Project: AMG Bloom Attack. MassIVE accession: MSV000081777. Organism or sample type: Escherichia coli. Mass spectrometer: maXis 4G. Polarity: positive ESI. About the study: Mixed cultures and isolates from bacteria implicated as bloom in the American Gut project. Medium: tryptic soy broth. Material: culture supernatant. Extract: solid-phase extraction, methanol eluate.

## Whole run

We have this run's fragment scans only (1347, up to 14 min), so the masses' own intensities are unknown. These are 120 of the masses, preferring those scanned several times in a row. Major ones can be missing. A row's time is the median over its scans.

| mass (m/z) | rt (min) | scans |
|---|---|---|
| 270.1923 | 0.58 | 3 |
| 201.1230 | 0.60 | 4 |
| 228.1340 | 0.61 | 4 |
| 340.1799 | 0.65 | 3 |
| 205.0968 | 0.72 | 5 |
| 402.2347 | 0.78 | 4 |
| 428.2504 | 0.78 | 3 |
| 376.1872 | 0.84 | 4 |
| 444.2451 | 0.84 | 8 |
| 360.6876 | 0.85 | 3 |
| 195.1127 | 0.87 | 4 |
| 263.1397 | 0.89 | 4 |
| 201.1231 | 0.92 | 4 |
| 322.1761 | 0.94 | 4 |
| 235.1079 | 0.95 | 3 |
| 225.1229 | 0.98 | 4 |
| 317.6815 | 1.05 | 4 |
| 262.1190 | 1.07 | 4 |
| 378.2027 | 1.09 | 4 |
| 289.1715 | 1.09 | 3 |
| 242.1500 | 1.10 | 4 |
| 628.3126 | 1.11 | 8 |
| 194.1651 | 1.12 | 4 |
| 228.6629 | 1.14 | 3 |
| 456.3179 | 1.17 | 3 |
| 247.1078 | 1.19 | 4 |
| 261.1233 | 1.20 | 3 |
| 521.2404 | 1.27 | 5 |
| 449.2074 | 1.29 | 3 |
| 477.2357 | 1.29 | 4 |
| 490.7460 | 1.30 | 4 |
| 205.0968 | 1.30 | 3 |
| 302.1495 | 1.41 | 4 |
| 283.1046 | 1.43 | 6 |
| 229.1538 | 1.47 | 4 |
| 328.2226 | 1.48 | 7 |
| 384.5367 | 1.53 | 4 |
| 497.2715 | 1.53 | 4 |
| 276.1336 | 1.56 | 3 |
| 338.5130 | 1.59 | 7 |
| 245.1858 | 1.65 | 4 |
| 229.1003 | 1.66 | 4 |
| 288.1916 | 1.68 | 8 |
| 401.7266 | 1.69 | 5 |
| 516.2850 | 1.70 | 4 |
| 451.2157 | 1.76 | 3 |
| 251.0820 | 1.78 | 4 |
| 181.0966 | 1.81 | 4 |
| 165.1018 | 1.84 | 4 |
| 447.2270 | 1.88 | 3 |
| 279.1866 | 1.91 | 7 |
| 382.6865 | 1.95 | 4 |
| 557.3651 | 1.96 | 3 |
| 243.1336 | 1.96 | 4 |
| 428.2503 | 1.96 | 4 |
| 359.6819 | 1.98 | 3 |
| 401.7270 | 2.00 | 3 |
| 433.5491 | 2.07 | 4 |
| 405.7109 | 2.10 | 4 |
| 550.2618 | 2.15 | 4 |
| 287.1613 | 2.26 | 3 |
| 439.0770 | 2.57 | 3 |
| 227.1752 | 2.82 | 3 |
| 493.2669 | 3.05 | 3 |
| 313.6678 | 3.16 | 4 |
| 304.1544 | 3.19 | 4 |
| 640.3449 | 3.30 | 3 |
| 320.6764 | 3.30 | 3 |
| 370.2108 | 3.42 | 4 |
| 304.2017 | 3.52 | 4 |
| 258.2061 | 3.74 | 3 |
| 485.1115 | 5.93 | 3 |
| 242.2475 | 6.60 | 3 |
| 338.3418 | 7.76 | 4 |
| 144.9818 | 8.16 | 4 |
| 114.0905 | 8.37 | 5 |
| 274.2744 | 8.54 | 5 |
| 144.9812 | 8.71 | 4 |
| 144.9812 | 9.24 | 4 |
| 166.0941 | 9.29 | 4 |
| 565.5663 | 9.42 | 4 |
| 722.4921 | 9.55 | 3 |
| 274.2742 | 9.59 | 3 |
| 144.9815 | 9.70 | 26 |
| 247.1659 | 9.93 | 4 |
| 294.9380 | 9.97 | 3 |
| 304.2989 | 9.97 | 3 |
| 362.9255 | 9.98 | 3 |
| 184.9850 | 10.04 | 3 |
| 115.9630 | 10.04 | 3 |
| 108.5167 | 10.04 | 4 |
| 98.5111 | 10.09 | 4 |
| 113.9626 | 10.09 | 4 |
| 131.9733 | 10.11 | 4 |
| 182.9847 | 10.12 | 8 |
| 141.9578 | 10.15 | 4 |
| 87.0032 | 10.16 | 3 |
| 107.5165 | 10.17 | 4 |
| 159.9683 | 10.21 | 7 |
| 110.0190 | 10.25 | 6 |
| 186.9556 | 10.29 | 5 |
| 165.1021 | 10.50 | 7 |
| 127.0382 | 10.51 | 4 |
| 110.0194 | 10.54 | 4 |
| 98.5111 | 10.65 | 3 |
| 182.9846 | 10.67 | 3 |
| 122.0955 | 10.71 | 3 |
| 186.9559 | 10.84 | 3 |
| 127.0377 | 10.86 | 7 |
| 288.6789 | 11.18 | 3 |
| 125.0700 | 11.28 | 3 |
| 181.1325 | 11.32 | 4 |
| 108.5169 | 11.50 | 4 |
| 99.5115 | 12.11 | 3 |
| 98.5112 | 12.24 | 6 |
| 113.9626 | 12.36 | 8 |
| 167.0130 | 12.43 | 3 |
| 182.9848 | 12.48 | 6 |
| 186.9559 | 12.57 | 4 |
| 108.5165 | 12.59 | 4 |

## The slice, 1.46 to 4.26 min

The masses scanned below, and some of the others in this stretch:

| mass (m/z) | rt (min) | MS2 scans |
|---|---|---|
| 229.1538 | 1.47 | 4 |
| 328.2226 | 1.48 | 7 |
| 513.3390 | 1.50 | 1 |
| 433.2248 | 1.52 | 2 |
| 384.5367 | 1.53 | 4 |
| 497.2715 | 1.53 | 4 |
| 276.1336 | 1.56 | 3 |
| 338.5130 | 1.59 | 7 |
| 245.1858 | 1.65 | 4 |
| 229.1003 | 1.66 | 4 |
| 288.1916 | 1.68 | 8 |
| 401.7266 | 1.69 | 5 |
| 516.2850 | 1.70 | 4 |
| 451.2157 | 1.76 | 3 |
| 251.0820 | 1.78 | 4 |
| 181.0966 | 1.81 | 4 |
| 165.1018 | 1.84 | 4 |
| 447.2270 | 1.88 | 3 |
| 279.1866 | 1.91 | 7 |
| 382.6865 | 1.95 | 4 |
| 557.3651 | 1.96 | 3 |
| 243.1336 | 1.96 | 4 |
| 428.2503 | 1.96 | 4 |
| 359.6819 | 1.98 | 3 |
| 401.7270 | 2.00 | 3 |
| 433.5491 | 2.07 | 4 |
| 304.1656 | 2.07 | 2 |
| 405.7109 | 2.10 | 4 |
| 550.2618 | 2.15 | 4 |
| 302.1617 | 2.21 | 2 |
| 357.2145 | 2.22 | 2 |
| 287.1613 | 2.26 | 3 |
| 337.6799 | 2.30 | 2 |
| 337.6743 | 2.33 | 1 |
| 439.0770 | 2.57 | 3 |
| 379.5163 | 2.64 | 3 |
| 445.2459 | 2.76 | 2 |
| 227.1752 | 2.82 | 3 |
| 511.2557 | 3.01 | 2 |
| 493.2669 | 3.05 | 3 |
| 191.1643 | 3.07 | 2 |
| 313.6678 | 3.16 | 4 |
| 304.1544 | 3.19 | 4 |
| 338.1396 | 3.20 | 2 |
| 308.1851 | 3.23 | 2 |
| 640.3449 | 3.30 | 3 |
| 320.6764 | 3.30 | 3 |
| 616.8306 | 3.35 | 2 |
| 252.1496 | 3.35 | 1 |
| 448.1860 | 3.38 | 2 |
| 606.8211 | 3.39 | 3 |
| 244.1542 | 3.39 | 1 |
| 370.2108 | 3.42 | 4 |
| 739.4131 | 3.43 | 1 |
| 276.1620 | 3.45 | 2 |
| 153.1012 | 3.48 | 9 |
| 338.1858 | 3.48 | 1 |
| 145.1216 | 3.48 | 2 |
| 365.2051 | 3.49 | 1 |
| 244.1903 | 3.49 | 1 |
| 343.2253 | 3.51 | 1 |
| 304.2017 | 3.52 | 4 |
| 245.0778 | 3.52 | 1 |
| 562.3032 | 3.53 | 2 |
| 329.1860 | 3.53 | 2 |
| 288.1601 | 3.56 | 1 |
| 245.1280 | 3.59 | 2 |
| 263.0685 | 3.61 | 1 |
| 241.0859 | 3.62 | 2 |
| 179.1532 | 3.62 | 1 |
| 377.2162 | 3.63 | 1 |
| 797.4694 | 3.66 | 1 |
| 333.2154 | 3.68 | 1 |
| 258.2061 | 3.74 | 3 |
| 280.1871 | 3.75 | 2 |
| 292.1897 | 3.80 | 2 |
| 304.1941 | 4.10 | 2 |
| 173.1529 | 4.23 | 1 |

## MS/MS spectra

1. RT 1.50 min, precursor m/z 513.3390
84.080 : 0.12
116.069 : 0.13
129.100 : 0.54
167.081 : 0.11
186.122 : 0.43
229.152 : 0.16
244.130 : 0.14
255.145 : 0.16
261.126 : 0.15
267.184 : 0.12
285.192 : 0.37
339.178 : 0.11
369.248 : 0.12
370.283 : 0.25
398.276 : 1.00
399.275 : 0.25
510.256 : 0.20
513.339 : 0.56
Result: C24H45N6O6+; most likely C24H44N6O6 as [M+H]+. No structure assigned. (p = 0.97).
Fragment ions:
513.339 C24H45N6O6+ precursor
370.283 C23H36N3O+
285.192 C13H25N4O3+
267.184 C18H23N2+
261.126 C19H17O+
229.152 C11H21N2O3+
186.122 C8H16N3O2+
167.081 C8H11N2O2+
116.069 C5H10NO2+
84.080 C5H10N+

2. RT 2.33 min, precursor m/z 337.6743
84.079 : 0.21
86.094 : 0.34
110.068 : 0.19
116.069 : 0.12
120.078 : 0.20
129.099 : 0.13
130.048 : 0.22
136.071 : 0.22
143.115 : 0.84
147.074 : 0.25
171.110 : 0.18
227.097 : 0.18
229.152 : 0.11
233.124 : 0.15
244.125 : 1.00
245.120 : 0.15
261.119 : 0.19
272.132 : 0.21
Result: Low-mass fragments fit 116.069 C5H10NO2+, 84.079 C5H10N+. Possible markers: 84.079 (lysine or pipecolate immonium).

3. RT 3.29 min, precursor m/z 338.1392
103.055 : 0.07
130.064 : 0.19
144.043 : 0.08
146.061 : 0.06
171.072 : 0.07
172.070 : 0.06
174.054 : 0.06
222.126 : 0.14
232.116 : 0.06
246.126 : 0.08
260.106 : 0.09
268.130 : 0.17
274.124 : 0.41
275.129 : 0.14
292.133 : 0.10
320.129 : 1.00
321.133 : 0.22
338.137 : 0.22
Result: Composition C20H20NO4+; not identified further. (p = 0.98).
Fragment ions:
338.137 C20H20NO4+ precursor
320.129 C20H18NO3+
292.133 C19H18NO2+
268.130 C17H18NO2+
260.106 C18H14NO+
246.126 C18H16N+
222.126 C16H16N+
174.054 C10H8NO2+
146.061 C9H8NO+
144.043 C9H6NO+
130.064 C9H8N+
103.055 C8H7+

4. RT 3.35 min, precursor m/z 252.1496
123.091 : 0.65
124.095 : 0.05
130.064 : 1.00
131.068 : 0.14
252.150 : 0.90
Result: C16H18N3+; most likely C16H17N3 as [M+H]+. No structure assigned. (p = 0.97). Likely class: Indoles and derivatives.
Fragment ions:
252.150 C16H18N3+ precursor
130.064 C9H8N+
123.091 C7H11N2+

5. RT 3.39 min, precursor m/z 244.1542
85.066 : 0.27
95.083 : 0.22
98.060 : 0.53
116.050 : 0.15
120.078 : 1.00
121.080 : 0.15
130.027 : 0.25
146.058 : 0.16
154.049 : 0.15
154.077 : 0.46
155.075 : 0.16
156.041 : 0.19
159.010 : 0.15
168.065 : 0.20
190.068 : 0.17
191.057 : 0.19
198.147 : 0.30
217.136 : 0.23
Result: Ion formula probably C12H22NO4+.

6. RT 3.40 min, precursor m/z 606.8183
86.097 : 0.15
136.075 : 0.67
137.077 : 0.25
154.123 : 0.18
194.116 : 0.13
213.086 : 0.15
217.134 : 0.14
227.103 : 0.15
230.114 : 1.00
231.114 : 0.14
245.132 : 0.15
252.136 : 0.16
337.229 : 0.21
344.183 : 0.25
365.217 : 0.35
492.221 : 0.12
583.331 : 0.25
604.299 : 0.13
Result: Low-mass fragments fit 154.123 C9H16NO+, 86.097 C5H12N+. Possible markers: 86.097 (leucine or isoleucine immonium).

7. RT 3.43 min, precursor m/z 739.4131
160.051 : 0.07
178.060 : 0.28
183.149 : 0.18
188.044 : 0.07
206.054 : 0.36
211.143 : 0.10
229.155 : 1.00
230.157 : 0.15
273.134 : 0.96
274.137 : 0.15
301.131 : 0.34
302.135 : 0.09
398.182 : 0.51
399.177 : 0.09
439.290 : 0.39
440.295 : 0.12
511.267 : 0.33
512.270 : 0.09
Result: C37H55N8O8+; most likely C37H54N8O8 as [M+H]+. No structure assigned. This scan alone may not settle the call. (p = 0.78).
Fragment ions:
211.143 C11H19N2O2+
206.054 C9H8N3O3+
188.044 C9H6N3O2+
183.149 C10H19N2O+
178.060 C8H8N3O2+

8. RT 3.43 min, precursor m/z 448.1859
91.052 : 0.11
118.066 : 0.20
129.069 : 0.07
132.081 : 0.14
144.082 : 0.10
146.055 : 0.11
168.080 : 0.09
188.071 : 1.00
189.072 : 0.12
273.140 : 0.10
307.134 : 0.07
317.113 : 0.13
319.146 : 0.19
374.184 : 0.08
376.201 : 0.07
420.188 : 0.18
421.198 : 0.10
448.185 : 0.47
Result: Ion formula probably C25H26N3O5+. This scan alone may not settle the call.

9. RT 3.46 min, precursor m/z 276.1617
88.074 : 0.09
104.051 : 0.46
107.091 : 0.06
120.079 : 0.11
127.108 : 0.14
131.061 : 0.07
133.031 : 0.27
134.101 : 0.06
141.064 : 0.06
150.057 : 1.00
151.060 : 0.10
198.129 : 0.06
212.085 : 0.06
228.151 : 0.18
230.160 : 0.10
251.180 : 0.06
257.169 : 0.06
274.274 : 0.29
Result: [M+H]+ of C13H25NO3S, probably Met-C8:0, CCCCCCCC(=O)NC(CCSC)C(=O)O. (p = 0.80). Likely class: Carboxylic acids and derivatives.
Candidates for C13H25NO3S [M+H]+, with the chance of each:
80% Met-C8:0, CCCCCCCC(=O)NC(CCSC)C(=O)O
20% other
Fragment ions:
198.129 C11H20NS+
150.057 C5H12NO2S+ from *NC(CCSC)C(=O)O
133.031 C5H9O2S+ from *C(CCSC)C(=O)O
120.079 C8H10N+
104.051 C4H10NS+
88.074 C4H10NO+

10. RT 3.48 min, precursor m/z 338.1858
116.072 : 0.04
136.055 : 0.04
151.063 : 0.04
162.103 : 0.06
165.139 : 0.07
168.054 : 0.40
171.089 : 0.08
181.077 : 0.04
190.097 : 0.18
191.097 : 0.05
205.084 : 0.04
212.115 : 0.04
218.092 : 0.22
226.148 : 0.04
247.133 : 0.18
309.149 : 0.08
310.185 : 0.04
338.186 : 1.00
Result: Low-mass fragments fit 165.139 C10H17N2+.

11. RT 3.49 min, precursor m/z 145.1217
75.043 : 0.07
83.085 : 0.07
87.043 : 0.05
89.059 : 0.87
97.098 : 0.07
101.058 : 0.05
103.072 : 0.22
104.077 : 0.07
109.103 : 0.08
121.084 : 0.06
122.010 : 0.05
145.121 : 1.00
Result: C8H17O2+; most likely C8H16O2 as [M+H]+. No structure assigned. This scan alone may not settle the call. (p = 0.93).
Candidates for C8H16O2 [M+H]+, with the chance of each:
41% octanoate, CCCCCCCC(=O)O
8% 6-Methylheptanoic acid, CC(C)CCCCC(=O)O
5% Methyl heptanoate, CCCCCCC(=O)OC
4% 2-Methylheptanoic acid, CCCCCC(C)C(=O)O
4% 5-Methylheptanoic acid, CCC(C)CCCC(=O)O
38% other
Fragment ions:
145.121 C8H17O2+ precursor
101.058 C5H9O2+
87.043 C4H7O2+
83.085 C6H11+
75.043 C3H7O2+

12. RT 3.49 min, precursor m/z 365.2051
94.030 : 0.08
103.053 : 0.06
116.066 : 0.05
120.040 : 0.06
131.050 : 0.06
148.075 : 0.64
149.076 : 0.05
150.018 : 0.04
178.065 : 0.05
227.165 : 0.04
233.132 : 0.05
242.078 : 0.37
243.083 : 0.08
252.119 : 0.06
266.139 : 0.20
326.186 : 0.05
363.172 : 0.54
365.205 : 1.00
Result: Ion formula probably C17H30N2NaO5+. This ion alone may not settle the call.

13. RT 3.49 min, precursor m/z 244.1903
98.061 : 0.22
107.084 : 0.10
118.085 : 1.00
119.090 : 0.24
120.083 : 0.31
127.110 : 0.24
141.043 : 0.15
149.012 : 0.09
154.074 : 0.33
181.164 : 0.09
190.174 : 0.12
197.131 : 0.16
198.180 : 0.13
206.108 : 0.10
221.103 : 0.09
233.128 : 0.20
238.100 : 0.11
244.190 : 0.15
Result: C13H26NO3+; most likely C13H25NO3 as [M+H]+. No structure assigned.

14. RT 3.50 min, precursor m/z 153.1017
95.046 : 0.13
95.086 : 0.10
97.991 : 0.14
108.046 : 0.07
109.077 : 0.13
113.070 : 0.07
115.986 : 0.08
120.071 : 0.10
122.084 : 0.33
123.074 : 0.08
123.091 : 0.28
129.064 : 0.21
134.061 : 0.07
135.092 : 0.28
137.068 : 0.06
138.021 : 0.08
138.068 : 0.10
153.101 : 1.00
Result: Ion formula probably C8H13N2O+.

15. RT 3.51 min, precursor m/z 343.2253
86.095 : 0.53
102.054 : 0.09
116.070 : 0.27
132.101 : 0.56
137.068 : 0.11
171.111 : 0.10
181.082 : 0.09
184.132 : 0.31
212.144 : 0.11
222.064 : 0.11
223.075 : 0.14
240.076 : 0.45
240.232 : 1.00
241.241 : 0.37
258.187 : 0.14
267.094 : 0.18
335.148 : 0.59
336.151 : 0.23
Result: Ion formula probably C17H31N2O5+. This scan alone may not settle the call. (p = 0.82).
Fragment ions:
240.232 C15H30NO+
212.144 C15H18N+
184.132 C10H18NO2+
181.082 C5H13N2O5+
171.111 C8H15N2O2+
132.101 C6H14NO2+
116.070 C5H10NO2+
102.054 C4H8NO2+
86.095 C5H12N+

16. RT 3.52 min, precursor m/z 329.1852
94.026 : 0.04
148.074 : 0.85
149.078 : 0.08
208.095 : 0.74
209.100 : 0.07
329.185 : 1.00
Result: Ion formula probably C19H25N2O3+. (p = 0.67).
Fragment ions:
329.185 C19H25N2O3+ precursor
208.095 C11H14NO3+
148.074 C9H10NO+

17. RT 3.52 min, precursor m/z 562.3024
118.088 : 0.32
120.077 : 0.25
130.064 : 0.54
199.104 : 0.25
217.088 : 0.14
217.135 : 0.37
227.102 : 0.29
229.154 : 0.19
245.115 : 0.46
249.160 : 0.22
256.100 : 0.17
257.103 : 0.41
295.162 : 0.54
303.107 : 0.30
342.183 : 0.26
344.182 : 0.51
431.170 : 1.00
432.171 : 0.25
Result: Unassigned.

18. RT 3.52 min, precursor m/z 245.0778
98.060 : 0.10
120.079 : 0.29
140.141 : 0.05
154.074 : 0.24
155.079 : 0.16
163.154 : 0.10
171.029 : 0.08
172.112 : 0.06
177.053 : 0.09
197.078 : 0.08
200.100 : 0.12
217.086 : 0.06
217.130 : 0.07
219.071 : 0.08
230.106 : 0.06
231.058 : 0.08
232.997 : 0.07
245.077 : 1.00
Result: Unassigned.

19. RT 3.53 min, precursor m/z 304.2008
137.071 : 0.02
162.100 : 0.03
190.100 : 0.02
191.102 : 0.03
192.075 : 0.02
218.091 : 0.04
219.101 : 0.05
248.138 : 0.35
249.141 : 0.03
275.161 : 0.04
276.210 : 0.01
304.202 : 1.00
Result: C17H26N3O2+; most likely C17H25N3O2 as [M+H]+. No structure assigned. (p = 0.84).
Fragment ions:
304.202 C17H26N3O2+ precursor
248.138 C13H18N3O2+
218.091 C11H12N3O2+
192.075 C9H10N3O2+
162.100 C9H12N3+
137.071 C7H9N2O+

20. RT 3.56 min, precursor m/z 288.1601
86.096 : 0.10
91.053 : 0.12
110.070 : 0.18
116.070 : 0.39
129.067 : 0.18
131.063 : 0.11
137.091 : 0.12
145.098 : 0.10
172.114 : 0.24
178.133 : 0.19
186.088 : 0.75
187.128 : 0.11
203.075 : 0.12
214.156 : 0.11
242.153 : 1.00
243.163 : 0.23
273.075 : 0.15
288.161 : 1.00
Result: Formula candidates: C17H22NO3+ 0.89. If right, neutral C17H21NO3, [M+H]+. If C17H22NO3+: assigned product ions: 242.153 C16H20NO+, 214.156 C15H20N+, 186.088 C12H12NO+, 129.067 C10H9+, 116.070 C5H10NO2+, 91.053 C7H7+, 86.096 C5H12N+. Mass differences fit CH2O2 to 242.153, C2H2O3 to 214.156.

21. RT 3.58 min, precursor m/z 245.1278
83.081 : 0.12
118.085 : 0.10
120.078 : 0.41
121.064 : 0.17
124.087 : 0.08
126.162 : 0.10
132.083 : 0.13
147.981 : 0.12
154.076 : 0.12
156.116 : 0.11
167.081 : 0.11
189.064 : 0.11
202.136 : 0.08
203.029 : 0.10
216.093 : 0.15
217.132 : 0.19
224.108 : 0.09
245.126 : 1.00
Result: Composition C14H17N2O2+; not identified further. This scan alone may not settle the call.

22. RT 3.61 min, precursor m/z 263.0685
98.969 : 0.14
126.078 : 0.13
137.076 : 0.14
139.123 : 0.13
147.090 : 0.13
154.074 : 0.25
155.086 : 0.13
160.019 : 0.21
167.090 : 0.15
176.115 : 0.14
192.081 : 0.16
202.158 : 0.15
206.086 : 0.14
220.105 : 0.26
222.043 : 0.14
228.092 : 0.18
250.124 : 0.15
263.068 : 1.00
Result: Low-mass fragments fit 139.123 C8H15N2+.

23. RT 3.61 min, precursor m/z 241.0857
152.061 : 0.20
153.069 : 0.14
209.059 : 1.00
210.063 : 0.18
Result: C15H13O3+; most likely C15H12O3 as [M+H]+. No structure assigned. This scan alone may not settle the call. (p = 0.92).
Candidates for C15H12O3 [M+H]+, with the chance of each:
35% Methyl 2-benzoylbenzoate, COC(=O)c1ccccc1C(=O)c1ccccc1
65% other
Fragment ions:
209.059 C14H9O2+
153.069 C12H9+

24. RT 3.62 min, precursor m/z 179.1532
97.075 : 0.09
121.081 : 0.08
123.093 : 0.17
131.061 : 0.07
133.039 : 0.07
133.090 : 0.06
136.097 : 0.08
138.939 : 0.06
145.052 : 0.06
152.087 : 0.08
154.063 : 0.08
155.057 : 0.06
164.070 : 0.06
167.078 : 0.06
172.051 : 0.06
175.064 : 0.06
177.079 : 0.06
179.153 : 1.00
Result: Composition C11H19N2+; not identified further. This scan alone may not settle the call.

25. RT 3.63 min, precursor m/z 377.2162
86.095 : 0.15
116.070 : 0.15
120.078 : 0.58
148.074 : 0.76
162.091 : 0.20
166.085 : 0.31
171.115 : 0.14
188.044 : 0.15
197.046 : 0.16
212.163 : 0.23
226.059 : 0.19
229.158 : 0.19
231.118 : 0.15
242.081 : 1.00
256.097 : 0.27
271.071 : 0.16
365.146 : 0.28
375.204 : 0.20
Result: Low-mass fragments fit 116.070 C5H10NO2+, 86.095 C5H12N+.

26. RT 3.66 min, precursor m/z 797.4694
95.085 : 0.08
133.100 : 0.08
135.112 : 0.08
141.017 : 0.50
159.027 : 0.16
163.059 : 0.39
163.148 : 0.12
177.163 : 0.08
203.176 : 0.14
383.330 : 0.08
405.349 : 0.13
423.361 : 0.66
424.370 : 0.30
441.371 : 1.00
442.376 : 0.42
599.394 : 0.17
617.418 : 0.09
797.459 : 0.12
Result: Tentatively Soyasaponin III, CC1(C)CC(O)C2(C)CCC3(C)C(=CCC4C5(C)CCC(OC6OC(C(=O)O)C(O)C(O)C6OC6OC(CO)C(O)C(O)C6O)C(C)(CO)C5CCC43C)C2C1 or a related isomer (C42H68O14, [M+H]+). (p = 0.52).
Candidates for C42H68O14 [M+H]+, with the chance of each:
38% Soyasaponin III, CC1(C)CC(O)C2(C)CCC3(C)C(=CCC4C5(C)CCC(OC6OC(C(=O)O)C(O)C(O)C6OC6OC(CO)C(O)C(O)C6O)C(C)(CO)C5CCC43C)C2C1
13% CC1(C)CC2C3=CCC4C5(C)CCC(OC6OC(C(=O)O)C(O)C(O)C6OC6OC(CO)C(O)C(O)C6O)C(C)(CO)C5CCC4(C)C3(C)CCC2(C)CC1O
49% other
Fragment ions:
797.459 C42H69O14+ precursor
441.371 C30H49O2+
423.361 C30H47O+
405.349 C30H45+
383.330 C27H43O+
203.176 C15H23+
177.163 C13H21+
163.148 C12H19+
163.059 C6H11O5+
159.027 C6H7O5+
141.017 C6H5O4+
133.100 C10H13+
95.085 C7H11+

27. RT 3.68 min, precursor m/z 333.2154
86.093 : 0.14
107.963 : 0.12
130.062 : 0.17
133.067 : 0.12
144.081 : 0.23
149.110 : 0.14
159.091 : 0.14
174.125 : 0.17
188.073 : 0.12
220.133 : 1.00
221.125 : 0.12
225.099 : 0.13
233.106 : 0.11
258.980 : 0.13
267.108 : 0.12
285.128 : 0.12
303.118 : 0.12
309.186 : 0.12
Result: C19H29N2O3+; most likely C19H28N2O3 as [M+H]+. No structure assigned. This scan alone may not settle the call. (p = 0.74).
Fragment ions:
221.125 C12H17N2O2+
220.133 C13H18NO2+
174.125 C12H16N+
159.091 C10H11N2+
144.081 C10H10N+

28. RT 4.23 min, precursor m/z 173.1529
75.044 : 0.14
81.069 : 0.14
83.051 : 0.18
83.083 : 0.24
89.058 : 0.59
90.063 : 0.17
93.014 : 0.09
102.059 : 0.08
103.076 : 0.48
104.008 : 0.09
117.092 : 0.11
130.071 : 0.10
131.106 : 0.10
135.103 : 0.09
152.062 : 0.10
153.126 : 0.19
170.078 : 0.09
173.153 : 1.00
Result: C10H21O2+; most likely C10H20O2 as [M+H]+. No structure assigned. (p = 0.94).
Candidates for C10H20O2 [M+H]+, with the chance of each:
35% Capric acid, CCCCCCCCCC(=O)O
22% Methyl nonanoate, CCCCCCCCC(=O)OC
7% 1,1-dimethoxyoct-1-ene, CCCCCCC=C(OC)OC
36% other
Fragment ions:
173.153 C10H21O2+ precursor
131.106 C7H15O2+
103.076 C5H11O2+
83.083 C6H11+
81.069 C6H9+
75.044 C3H7O2+

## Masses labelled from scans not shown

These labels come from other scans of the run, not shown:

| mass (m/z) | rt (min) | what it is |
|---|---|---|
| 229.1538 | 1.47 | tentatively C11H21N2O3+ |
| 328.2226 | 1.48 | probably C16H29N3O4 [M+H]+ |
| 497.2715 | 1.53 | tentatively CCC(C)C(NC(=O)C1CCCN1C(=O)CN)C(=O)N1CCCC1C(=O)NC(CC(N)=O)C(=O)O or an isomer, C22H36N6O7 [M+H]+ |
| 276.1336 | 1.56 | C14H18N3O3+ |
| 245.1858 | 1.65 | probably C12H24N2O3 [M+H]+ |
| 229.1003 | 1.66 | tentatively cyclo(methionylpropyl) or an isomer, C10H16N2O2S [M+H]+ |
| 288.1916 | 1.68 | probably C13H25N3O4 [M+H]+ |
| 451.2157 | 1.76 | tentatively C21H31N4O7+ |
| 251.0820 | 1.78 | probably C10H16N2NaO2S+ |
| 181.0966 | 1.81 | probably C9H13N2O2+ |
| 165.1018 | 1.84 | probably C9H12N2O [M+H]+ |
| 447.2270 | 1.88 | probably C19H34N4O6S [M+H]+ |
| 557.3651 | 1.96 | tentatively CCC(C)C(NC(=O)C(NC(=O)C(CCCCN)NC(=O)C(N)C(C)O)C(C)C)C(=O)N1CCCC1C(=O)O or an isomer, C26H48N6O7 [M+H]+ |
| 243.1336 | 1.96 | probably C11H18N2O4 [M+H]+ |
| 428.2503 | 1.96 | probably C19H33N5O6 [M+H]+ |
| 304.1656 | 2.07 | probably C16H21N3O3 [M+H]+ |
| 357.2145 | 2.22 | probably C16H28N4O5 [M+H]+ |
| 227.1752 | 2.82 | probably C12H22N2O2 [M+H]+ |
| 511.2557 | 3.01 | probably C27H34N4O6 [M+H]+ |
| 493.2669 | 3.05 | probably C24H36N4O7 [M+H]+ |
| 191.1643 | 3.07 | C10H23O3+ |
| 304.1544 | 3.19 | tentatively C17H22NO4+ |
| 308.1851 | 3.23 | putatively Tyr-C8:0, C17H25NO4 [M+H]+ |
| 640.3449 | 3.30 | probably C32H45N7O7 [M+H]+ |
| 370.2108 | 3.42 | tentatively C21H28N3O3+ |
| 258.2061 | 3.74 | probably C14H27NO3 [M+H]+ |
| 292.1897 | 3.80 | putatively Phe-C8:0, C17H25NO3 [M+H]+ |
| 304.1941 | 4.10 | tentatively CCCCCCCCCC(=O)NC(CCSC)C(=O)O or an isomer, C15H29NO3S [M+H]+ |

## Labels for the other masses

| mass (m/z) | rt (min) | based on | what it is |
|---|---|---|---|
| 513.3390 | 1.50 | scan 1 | probably C24H44N6O6 [M+H]+ |
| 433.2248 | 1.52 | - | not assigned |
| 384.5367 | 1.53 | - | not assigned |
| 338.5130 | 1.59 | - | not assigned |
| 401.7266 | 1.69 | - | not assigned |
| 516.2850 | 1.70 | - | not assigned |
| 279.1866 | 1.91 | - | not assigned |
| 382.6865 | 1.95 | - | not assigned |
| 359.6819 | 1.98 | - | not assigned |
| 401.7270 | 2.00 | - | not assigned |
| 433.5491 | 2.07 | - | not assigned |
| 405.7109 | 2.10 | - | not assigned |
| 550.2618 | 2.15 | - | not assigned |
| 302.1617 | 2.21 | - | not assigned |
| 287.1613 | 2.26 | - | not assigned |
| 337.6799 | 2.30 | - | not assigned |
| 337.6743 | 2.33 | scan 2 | not assigned |
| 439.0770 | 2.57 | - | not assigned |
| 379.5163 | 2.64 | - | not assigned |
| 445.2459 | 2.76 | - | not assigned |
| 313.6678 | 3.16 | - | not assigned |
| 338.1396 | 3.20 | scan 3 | C20H20NO4+ |
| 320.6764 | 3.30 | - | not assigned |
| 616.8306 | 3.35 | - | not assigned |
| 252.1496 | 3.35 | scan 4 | probably C16H17N3 [M+H]+ |
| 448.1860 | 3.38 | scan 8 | tentatively C25H26N3O5+ |
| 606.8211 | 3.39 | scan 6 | not assigned |
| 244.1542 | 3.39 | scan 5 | tentatively C12H22NO4+ |
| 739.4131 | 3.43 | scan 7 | probably C37H54N8O8 [M+H]+ |
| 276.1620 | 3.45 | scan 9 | likely Met-C8:0, C13H25NO3S [M+H]+ |
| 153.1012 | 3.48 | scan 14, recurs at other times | tentatively C8H13N2O+ (perhaps background, or a peak's tail) |
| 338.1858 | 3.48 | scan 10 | not assigned |
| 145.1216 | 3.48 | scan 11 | probably C8H16O2 [M+H]+ |
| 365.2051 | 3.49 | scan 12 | tentatively C17H30N2NaO5+ |
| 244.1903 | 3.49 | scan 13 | probably C13H25NO3 [M+H]+ |
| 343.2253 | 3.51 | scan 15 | tentatively C17H31N2O5+ |
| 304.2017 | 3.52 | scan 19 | probably C17H25N3O2 [M+H]+ |
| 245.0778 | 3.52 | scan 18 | not assigned |
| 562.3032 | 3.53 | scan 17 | not assigned |
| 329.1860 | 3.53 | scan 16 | tentatively C19H25N2O3+ |
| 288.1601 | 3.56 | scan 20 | not assigned |
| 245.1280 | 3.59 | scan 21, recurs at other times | probably C14H17N2O2+ (perhaps background, or a peak's tail) |
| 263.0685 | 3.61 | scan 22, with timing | probably [M+Na]+ of the molecule that gives 241.0859 (C15H12O3) |
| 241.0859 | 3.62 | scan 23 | probably C15H12O3 [M+H]+ |
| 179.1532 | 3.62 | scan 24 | probably C11H19N2+ |
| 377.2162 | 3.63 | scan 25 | not assigned |
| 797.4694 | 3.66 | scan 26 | tentatively Soyasaponin III or an isomer, C42H68O14 [M+H]+ |
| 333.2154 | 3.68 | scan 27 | probably C19H28N2O3 [M+H]+ |
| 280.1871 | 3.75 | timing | probably [M+Na]+ of the molecule that gives 258.2061 (C14H27NO3) |
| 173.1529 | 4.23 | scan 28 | probably C10H20O2 [M+H]+ |

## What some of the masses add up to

- At 3.62 min, 2 masses probably come from one molecule, C15H12O3: 241.0859 [M+H]+ and 263.0685 [M+Na]+.
- At 3.74 min, 2 masses probably come from one molecule, C14H27NO3: 258.2061 [M+H]+ and 280.1871 [M+Na]+.